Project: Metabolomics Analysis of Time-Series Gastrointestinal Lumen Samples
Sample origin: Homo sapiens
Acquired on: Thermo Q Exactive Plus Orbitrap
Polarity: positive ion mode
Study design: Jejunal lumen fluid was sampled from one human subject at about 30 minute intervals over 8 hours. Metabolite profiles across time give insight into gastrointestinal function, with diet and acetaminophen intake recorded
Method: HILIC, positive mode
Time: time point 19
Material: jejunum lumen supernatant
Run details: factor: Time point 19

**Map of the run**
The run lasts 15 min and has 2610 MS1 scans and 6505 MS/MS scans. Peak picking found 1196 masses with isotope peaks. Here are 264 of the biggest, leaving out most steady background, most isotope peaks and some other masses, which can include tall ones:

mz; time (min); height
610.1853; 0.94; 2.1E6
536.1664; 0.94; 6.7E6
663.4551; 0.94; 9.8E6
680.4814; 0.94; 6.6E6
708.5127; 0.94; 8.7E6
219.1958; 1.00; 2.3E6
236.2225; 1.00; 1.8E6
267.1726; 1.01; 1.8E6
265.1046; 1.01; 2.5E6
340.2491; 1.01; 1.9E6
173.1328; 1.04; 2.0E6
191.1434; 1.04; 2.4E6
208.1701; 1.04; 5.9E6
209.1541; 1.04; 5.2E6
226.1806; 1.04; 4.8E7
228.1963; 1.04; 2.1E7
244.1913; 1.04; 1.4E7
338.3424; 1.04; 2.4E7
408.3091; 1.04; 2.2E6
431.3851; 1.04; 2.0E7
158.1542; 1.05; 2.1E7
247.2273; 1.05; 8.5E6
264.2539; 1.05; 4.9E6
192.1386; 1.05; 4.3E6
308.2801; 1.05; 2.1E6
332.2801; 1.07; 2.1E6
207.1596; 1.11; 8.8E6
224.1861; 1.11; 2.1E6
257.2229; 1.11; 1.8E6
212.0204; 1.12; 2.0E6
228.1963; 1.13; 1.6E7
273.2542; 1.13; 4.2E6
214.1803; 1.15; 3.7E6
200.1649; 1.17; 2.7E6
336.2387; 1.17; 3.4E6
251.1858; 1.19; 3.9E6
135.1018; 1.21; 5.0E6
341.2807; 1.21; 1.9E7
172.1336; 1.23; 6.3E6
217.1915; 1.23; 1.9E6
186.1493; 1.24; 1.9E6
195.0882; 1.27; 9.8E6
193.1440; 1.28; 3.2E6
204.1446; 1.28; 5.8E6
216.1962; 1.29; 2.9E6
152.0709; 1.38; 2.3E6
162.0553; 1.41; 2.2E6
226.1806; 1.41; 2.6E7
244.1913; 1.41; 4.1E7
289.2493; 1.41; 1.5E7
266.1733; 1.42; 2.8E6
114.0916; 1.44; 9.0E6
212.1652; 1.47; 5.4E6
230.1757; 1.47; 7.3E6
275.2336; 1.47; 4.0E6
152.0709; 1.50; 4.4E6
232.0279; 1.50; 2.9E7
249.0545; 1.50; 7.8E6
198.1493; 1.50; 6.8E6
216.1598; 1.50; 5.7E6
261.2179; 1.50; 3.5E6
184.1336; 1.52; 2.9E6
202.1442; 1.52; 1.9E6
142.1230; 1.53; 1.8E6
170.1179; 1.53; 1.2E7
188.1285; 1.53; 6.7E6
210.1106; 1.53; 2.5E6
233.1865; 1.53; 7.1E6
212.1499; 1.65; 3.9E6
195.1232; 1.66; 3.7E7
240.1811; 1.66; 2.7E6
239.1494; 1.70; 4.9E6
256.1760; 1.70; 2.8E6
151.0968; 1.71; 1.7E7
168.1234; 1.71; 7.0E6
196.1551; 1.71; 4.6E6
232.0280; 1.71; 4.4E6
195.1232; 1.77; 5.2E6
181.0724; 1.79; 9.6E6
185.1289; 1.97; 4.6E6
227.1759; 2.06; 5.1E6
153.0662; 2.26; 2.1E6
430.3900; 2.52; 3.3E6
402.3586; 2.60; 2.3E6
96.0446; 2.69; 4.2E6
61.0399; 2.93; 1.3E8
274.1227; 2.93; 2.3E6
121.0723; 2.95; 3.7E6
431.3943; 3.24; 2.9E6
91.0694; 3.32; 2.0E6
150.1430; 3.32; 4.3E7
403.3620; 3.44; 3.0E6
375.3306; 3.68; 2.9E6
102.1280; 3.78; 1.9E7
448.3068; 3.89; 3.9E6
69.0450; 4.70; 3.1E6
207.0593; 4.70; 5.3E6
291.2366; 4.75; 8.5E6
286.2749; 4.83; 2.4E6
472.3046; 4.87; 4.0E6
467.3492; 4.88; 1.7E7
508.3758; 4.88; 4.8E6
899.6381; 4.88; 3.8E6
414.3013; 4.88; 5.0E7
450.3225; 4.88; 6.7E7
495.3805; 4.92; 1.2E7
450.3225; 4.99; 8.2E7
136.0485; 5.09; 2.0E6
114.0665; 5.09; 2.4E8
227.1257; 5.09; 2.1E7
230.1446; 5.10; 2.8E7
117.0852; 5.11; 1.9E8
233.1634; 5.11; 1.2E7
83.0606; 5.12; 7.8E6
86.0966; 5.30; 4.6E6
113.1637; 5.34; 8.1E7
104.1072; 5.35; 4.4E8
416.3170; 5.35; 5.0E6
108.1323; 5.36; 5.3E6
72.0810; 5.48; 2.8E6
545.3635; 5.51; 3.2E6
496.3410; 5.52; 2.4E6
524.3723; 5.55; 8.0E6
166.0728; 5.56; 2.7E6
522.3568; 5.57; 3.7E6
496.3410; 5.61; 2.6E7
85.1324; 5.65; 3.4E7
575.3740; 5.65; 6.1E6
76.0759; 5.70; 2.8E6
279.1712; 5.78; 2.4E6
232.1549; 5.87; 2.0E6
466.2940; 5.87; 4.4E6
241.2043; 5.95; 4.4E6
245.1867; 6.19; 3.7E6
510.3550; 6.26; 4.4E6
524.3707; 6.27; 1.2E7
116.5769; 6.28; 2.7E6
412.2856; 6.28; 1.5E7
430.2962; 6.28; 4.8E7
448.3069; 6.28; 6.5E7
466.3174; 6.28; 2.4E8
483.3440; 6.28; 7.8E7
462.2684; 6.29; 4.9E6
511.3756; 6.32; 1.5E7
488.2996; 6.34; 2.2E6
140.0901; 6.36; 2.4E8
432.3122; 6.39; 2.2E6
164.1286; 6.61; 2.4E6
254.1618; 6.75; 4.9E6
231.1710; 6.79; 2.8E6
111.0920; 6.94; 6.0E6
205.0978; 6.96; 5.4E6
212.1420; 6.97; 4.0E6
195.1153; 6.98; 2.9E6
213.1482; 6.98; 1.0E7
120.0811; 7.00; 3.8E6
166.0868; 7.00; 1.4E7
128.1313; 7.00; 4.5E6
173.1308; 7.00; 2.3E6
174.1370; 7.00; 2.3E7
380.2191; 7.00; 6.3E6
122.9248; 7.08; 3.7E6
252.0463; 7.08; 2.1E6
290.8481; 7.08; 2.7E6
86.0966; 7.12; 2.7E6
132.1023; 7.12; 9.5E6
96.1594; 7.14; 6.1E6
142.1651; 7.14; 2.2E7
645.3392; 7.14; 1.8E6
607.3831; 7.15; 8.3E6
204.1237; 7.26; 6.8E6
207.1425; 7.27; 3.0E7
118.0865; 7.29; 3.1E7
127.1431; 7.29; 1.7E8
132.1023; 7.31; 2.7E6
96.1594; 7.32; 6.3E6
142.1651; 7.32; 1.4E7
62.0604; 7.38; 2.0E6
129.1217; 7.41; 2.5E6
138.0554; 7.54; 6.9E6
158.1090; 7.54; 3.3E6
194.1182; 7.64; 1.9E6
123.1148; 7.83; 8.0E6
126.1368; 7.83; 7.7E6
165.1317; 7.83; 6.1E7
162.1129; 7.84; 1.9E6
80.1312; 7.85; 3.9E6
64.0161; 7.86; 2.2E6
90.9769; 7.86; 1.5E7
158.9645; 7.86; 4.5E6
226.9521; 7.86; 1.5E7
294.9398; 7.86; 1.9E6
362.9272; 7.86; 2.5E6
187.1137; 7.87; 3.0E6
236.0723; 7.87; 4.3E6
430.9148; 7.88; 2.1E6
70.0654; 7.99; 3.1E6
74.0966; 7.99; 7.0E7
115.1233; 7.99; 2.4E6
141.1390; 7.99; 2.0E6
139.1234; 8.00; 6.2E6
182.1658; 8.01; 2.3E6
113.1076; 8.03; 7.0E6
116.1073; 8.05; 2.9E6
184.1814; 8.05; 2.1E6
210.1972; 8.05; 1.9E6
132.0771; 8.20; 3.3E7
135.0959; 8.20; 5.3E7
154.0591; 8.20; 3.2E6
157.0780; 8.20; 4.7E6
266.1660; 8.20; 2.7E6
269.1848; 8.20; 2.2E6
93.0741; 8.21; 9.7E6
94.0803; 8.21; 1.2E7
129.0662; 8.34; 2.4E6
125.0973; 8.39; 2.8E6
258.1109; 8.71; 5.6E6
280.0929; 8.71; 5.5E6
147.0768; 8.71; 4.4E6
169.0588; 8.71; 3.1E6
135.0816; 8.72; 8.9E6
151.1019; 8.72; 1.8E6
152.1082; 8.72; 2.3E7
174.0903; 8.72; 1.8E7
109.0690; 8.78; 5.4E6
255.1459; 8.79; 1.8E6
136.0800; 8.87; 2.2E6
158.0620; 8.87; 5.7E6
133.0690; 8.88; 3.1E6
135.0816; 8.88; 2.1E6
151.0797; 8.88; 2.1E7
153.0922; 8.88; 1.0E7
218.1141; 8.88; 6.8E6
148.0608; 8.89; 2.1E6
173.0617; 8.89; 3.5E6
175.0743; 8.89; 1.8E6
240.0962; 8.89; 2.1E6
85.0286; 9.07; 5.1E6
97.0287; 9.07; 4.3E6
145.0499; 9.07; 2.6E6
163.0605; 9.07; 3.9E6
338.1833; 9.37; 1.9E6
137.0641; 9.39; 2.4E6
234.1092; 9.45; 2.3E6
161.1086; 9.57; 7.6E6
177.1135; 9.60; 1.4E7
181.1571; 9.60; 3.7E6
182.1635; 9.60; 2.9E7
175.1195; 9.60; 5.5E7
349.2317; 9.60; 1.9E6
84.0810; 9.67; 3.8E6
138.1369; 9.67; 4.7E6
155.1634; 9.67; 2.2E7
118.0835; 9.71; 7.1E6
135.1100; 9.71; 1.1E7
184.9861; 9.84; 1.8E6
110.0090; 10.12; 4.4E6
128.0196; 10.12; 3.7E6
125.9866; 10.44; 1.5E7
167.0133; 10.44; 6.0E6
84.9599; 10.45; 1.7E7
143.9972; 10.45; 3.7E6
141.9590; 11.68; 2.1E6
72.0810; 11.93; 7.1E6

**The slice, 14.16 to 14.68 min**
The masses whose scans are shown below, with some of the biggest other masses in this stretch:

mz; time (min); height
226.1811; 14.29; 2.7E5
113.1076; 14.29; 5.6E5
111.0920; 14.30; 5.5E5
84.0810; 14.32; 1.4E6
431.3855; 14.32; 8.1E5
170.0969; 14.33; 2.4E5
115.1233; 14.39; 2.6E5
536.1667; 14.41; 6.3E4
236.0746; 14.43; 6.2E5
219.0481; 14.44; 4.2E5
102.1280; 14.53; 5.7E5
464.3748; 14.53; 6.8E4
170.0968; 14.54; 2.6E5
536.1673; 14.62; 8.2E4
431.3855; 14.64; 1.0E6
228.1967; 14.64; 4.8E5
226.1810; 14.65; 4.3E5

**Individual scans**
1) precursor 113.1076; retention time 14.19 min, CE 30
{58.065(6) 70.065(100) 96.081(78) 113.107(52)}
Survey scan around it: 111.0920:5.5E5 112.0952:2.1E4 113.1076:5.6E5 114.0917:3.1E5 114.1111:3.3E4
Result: C6H13N2+; most likely C6H12N2 as [M+H]+. No structure assigned.
Fragment ions:
113.107: C6H13N2+ precursor
96.081: C6H10N+ (loss of NH3)
70.065: C4H8N+ (loss of C2H5N)
58.065: C3H8N+ (loss of C3H5N)

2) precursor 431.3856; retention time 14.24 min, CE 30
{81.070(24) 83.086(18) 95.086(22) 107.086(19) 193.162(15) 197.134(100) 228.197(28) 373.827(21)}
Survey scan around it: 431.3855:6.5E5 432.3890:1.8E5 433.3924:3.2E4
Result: Precursor ion composition C24H51N2O4+; no structure assigned.
Fragment ions:
228.197: C13H26NO2+
197.134: C15H17+
107.086: C8H11+
95.086: C7H11+
83.086: C6H11+
81.070: C6H9+

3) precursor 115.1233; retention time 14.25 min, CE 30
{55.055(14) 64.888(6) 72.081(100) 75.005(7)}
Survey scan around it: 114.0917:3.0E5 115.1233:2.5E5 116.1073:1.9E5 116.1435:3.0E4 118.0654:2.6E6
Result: Composition C6H15N2+; not identified further.
Fragment ions:
72.081: C4H10N+ (loss of C2H5N)
55.055: C4H7+ (loss of C2H8N2)

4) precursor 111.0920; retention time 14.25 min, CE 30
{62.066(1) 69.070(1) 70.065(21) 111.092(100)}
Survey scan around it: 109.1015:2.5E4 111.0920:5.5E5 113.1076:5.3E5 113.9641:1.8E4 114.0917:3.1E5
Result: Composition C6H11N2+; not identified further.
Fragment ions:
111.092: C6H11N2+ precursor
70.065: C4H8N+ (loss of C2H3N)

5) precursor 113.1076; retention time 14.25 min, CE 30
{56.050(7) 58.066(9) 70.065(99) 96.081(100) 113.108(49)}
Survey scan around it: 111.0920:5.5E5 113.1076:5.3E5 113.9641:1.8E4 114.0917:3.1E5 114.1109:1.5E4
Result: C6H13N2+; most likely C6H12N2 as [M+H]+. No structure assigned.
Fragment ions:
113.108: C6H13N2+ precursor
96.081: C6H10N+ (loss of NH3)
70.065: C4H8N+ (loss of C2H5N)
58.066: C3H8N+ (loss of C3H5N)
56.050: C3H6N+ (loss of C3H7N)

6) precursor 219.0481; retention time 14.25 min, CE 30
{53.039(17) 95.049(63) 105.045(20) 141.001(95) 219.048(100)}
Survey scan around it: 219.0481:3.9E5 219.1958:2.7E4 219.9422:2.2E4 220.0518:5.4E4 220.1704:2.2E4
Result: C12H11O2S+; most likely C12H10O2S as [M+H]+. No structure assigned.
Ranked candidates for C12H10O2S [M+H]+:
Diphenylsulfone, O=S(=O)(c1ccccc1)c1ccccc1 (47%)
something else (53%)
Fragment ions:
219.048: C12H11O2S+ precursor
141.001: C6H5O2S+ (loss of C6H6)
95.049: C6H7O+
53.039: C4H5+

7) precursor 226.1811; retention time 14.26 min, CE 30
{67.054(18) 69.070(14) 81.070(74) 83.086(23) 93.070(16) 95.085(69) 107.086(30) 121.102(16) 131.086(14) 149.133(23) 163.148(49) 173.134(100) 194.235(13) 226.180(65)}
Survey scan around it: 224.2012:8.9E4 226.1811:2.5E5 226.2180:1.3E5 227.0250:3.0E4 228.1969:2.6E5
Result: Composition C13H24NO2+; not identified further.
Fragment ions:
226.180: C13H24NO2+ precursor
173.134: C13H17+ (loss of 2 H2O + NH3)
163.148: C12H19+ (loss of CH5NO2)
149.133: C11H17+ (loss of C2H7NO2)
131.086: C10H11+
121.102: C9H13+
107.086: C8H11+
95.085: C7H11+
93.070: C7H9+
83.086: C6H11+
81.070: C6H9+
69.070: C5H9+
67.054: C5H7+

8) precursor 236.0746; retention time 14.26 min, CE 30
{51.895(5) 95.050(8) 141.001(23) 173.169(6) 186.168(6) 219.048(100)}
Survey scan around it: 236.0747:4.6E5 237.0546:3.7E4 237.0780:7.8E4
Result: Best structure, with high confidence: Diphenylsulfone, O=S(=O)(c1ccccc1)c1ccccc1 (C12H10O2S, [M+NH4]+).
Ranked candidates for C12H10O2S [M+NH4]+:
Diphenylsulfone, O=S(=O)(c1ccccc1)c1ccccc1 (95%)
something else (5%)
Fragment ions:
219.048: C12H11O2S+ (loss of NH3)
141.001: C6H5O2S+ from *S(=O)(=O)c1ccccc1
95.050: C6H7O+

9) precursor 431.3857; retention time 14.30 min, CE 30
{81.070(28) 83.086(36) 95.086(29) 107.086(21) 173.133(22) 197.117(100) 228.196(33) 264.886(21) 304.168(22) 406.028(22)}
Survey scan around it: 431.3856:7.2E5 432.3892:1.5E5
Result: Formula only (level 4): ion C24H51N2O4+; adduct uncertain.
Fragment ions:
228.196: C13H26NO2+
197.117: C11H17O3+
173.133: C13H17+
107.086: C8H11+
95.086: C7H11+
83.086: C6H11+
81.070: C6H9+

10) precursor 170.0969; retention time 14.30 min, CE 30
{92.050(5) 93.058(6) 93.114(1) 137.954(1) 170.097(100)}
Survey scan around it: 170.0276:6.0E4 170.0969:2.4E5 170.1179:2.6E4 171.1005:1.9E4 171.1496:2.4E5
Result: Composition C12H12N+; not identified further. Likely class: Benzene and substituted derivatives.
Fragment ions:
170.097: C12H12N+ precursor
93.058: C6H7N+•
92.050: C6H6N+ (loss of C6H6)

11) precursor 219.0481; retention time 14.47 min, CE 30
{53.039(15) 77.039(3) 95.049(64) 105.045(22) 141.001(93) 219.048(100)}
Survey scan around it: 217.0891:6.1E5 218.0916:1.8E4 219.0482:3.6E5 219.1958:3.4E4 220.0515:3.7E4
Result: Composition C12H11O2S+; not identified further.
Fragment ions:
219.048: C12H11O2S+ precursor
141.001: C6H5O2S+ (loss of C6H6)
95.049: C6H7O+
53.039: C4H5+

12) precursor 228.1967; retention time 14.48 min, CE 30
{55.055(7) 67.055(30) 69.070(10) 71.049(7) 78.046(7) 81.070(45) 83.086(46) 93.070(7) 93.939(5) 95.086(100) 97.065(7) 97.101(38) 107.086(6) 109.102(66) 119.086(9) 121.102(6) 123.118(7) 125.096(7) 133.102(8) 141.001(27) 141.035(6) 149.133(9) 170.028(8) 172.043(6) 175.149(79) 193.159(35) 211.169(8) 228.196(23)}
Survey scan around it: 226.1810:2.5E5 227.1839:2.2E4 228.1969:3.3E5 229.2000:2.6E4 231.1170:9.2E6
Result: Composition C13H26NO2+; not identified further.
Fragment ions:
228.196: C13H26NO2+ precursor
211.169: C13H23O2+ (loss of NH3)
193.159: C13H21O+ (loss of H2O + NH3)
175.149: C13H19+ (loss of 2 H2O + NH3)
149.133: C11H17+
133.102: C10H13+
125.096: C8H13O+
123.118: C9H15+
121.102: C9H13+
119.086: C9H11+
109.102: C8H13+
107.086: C8H11+
97.101: C7H13+
97.065: C6H9O+
95.086: C7H11+
93.070: C7H9+
83.086: C6H11+
81.070: C6H9+
71.049: C4H7O+
69.070: C5H9+
67.055: C5H7+
55.055: C4H7+

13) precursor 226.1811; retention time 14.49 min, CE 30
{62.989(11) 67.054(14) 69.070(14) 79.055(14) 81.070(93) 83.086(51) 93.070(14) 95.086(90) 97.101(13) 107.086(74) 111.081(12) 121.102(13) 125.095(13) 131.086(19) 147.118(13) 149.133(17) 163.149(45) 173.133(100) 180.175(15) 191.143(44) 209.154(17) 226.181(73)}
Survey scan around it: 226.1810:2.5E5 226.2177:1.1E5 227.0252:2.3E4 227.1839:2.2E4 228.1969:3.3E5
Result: Composition C13H24NO2+; not identified further.
Fragment ions:
226.181: C13H24NO2+ precursor
209.154: C13H21O2+ (loss of NH3)
191.143: C13H19O+ (loss of H2O + NH3)
180.175: C12H22N+ (loss of CH2O2)
173.133: C13H17+ (loss of 2 H2O + NH3)
163.149: C12H19+ (loss of CH5NO2)
149.133: C11H17+ (loss of C2H7NO2)
147.118: C11H15+
131.086: C10H11+
125.095: C8H13O+
121.102: C9H13+
111.081: C7H11O+
107.086: C8H11+
97.101: C7H13+
95.086: C7H11+
93.070: C7H9+
83.086: C6H11+
81.070: C6H9+
79.055: C6H7+
69.070: C5H9+
67.054: C5H7+

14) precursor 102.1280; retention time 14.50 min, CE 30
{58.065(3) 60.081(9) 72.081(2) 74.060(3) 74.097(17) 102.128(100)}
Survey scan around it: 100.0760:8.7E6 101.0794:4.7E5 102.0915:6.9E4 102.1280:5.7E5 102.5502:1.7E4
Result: Composition C6H16N+; not identified further.
Fragment ions:
102.128: C6H16N+ precursor
74.097: C4H12N+ (loss of C2H4)
72.081: C4H10N+ (loss of C2H6)
60.081: C3H10N+ (loss of C3H6)
58.065: C3H8N+ (loss of C3H8)

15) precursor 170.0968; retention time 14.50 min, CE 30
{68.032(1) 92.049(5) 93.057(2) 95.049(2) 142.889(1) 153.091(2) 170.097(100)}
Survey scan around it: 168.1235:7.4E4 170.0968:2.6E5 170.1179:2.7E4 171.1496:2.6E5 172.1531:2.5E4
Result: Composition C12H12N+; not identified further.
Fragment ions:
170.097: C12H12N+ precursor
93.057: C6H7N+•
92.049: C6H6N+ (loss of C6H6)

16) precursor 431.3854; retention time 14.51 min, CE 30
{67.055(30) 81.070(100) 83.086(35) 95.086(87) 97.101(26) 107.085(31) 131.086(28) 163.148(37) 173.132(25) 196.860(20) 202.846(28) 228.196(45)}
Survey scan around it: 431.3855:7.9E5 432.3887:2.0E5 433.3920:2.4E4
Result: The ion is best explained as C24H51N2O4+.
Fragment ions:
228.196: C13H26NO2+
173.132: C13H17+
163.148: C12H19+
131.086: C10H11+
107.085: C8H11+
97.101: C7H13+
95.086: C7H11+
83.086: C6H11+
81.070: C6H9+
67.055: C5H7+

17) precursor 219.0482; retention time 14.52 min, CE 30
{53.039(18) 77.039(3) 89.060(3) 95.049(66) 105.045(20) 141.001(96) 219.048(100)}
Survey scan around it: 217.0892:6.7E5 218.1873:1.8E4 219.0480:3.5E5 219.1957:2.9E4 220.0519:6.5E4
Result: Composition C12H11O2S+; not identified further. Likely class: Benzene and substituted derivatives.
Fragment ions:
219.048: C12H11O2S+ precursor
141.001: C6H5O2S+ (loss of C6H6)
95.049: C6H7O+
53.039: C4H5+

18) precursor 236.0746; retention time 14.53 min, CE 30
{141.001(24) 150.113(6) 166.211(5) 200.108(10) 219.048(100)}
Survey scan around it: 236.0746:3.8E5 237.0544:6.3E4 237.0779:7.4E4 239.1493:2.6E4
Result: Composition C12H14NO2S+; not identified further.
Fragment ions:
219.048: C12H11O2S+ (loss of NH3)
141.001: C6H5O2S+ (loss of C6H9N)

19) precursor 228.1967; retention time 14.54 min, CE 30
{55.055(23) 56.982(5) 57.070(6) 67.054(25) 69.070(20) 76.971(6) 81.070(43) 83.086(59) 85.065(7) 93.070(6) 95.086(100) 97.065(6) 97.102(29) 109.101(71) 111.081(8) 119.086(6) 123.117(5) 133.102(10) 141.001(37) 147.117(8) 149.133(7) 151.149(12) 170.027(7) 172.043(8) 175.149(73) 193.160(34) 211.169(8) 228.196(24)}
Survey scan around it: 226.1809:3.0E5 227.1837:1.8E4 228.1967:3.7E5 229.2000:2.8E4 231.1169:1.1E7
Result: Composition C13H26NO2+; not identified further.
Fragment ions:
228.196: C13H26NO2+ precursor
211.169: C13H23O2+ (loss of NH3)
193.160: C13H21O+ (loss of H2O + NH3)
175.149: C13H19+ (loss of 2 H2O + NH3)
151.149: C11H19+ (loss of C2H7NO2)
149.133: C11H17+
147.117: C11H15+
133.102: C10H13+
123.117: C9H15+
119.086: C9H11+
111.081: C7H11O+
109.101: C8H13+
97.102: C7H13+
97.065: C6H9O+
95.086: C7H11+
93.070: C7H9+
85.065: C5H9O+
83.086: C6H11+
81.070: C6H9+
69.070: C5H9+
67.054: C5H7+
57.070: C4H9+
55.055: C4H7+

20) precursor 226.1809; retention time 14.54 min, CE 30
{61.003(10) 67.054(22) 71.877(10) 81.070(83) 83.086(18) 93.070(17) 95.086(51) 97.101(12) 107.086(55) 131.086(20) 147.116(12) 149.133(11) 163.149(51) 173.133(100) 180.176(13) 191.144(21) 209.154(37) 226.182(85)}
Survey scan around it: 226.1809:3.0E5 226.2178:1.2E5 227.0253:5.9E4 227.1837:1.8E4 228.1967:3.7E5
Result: Composition C13H24NO2+; not identified further.
Fragment ions:
226.182: C13H24NO2+ precursor
209.154: C13H21O2+ (loss of NH3)
191.144: C13H19O+ (loss of H2O + NH3)
180.176: C12H22N+ (loss of CH2O2)
173.133: C13H17+ (loss of 2 H2O + NH3)
163.149: C12H19+ (loss of CH5NO2)
149.133: C11H17+ (loss of C2H7NO2)
147.116: C11H15+
131.086: C10H11+
107.086: C8H11+
97.101: C7H13+
95.086: C7H11+
93.070: C7H9+
83.086: C6H11+
81.070: C6H9+
67.054: C5H7+

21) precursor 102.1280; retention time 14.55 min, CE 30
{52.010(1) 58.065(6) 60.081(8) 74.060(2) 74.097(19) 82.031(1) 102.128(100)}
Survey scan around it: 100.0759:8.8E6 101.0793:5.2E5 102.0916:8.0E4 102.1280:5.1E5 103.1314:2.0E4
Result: Composition C6H16N+; not identified further.
Fragment ions:
102.128: C6H16N+ precursor
74.097: C4H12N+ (loss of C2H4)
60.081: C3H10N+ (loss of C3H6)
58.065: C3H8N+ (loss of C3H8)

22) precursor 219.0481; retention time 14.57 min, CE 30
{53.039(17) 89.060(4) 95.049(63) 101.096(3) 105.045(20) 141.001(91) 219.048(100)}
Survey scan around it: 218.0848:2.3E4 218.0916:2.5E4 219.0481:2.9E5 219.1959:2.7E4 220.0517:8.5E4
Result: Composition C12H11O2S+; not identified further.
Fragment ions:
219.048: C12H11O2S+ precursor
141.001: C6H5O2S+ (loss of C6H6)
95.049: C6H7O+
53.039: C4H5+

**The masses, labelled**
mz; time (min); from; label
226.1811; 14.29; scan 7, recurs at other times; C13H24NO2+ (perhaps background, or a peak's tail)
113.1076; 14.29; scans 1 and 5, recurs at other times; probably C6H12N2 [M+H]+ (perhaps background, or a peak's tail)
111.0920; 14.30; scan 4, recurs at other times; C6H11N2+ (perhaps background, or a peak's tail)
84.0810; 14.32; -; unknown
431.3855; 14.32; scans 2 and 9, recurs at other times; C24H51N2O4+ (perhaps background, or a peak's tail)
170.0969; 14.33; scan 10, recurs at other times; C12H12N+ (perhaps background, or a peak's tail)
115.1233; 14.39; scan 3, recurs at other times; C6H15N2+ (perhaps background, or a peak's tail)
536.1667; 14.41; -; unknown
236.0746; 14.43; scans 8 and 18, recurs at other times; Diphenylsulfone, C12H10O2S [M+NH4]+, usually a lab contaminant (perhaps background, or a peak's tail)
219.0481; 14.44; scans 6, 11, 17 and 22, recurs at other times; probably C12H10O2S [M+H]+ (perhaps background, or a peak's tail)
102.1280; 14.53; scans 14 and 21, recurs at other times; C6H16N+ (perhaps background, or a peak's tail)
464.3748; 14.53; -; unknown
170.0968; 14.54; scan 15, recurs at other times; C12H12N+ (perhaps background, or a peak's tail)
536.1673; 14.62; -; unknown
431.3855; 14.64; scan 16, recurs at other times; C24H51N2O4+ (perhaps background, or a peak's tail)
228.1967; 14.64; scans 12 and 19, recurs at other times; C13H26NO2+ (perhaps background, or a peak's tail)
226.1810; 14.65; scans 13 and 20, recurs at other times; C13H24NO2+ (perhaps background, or a peak's tail)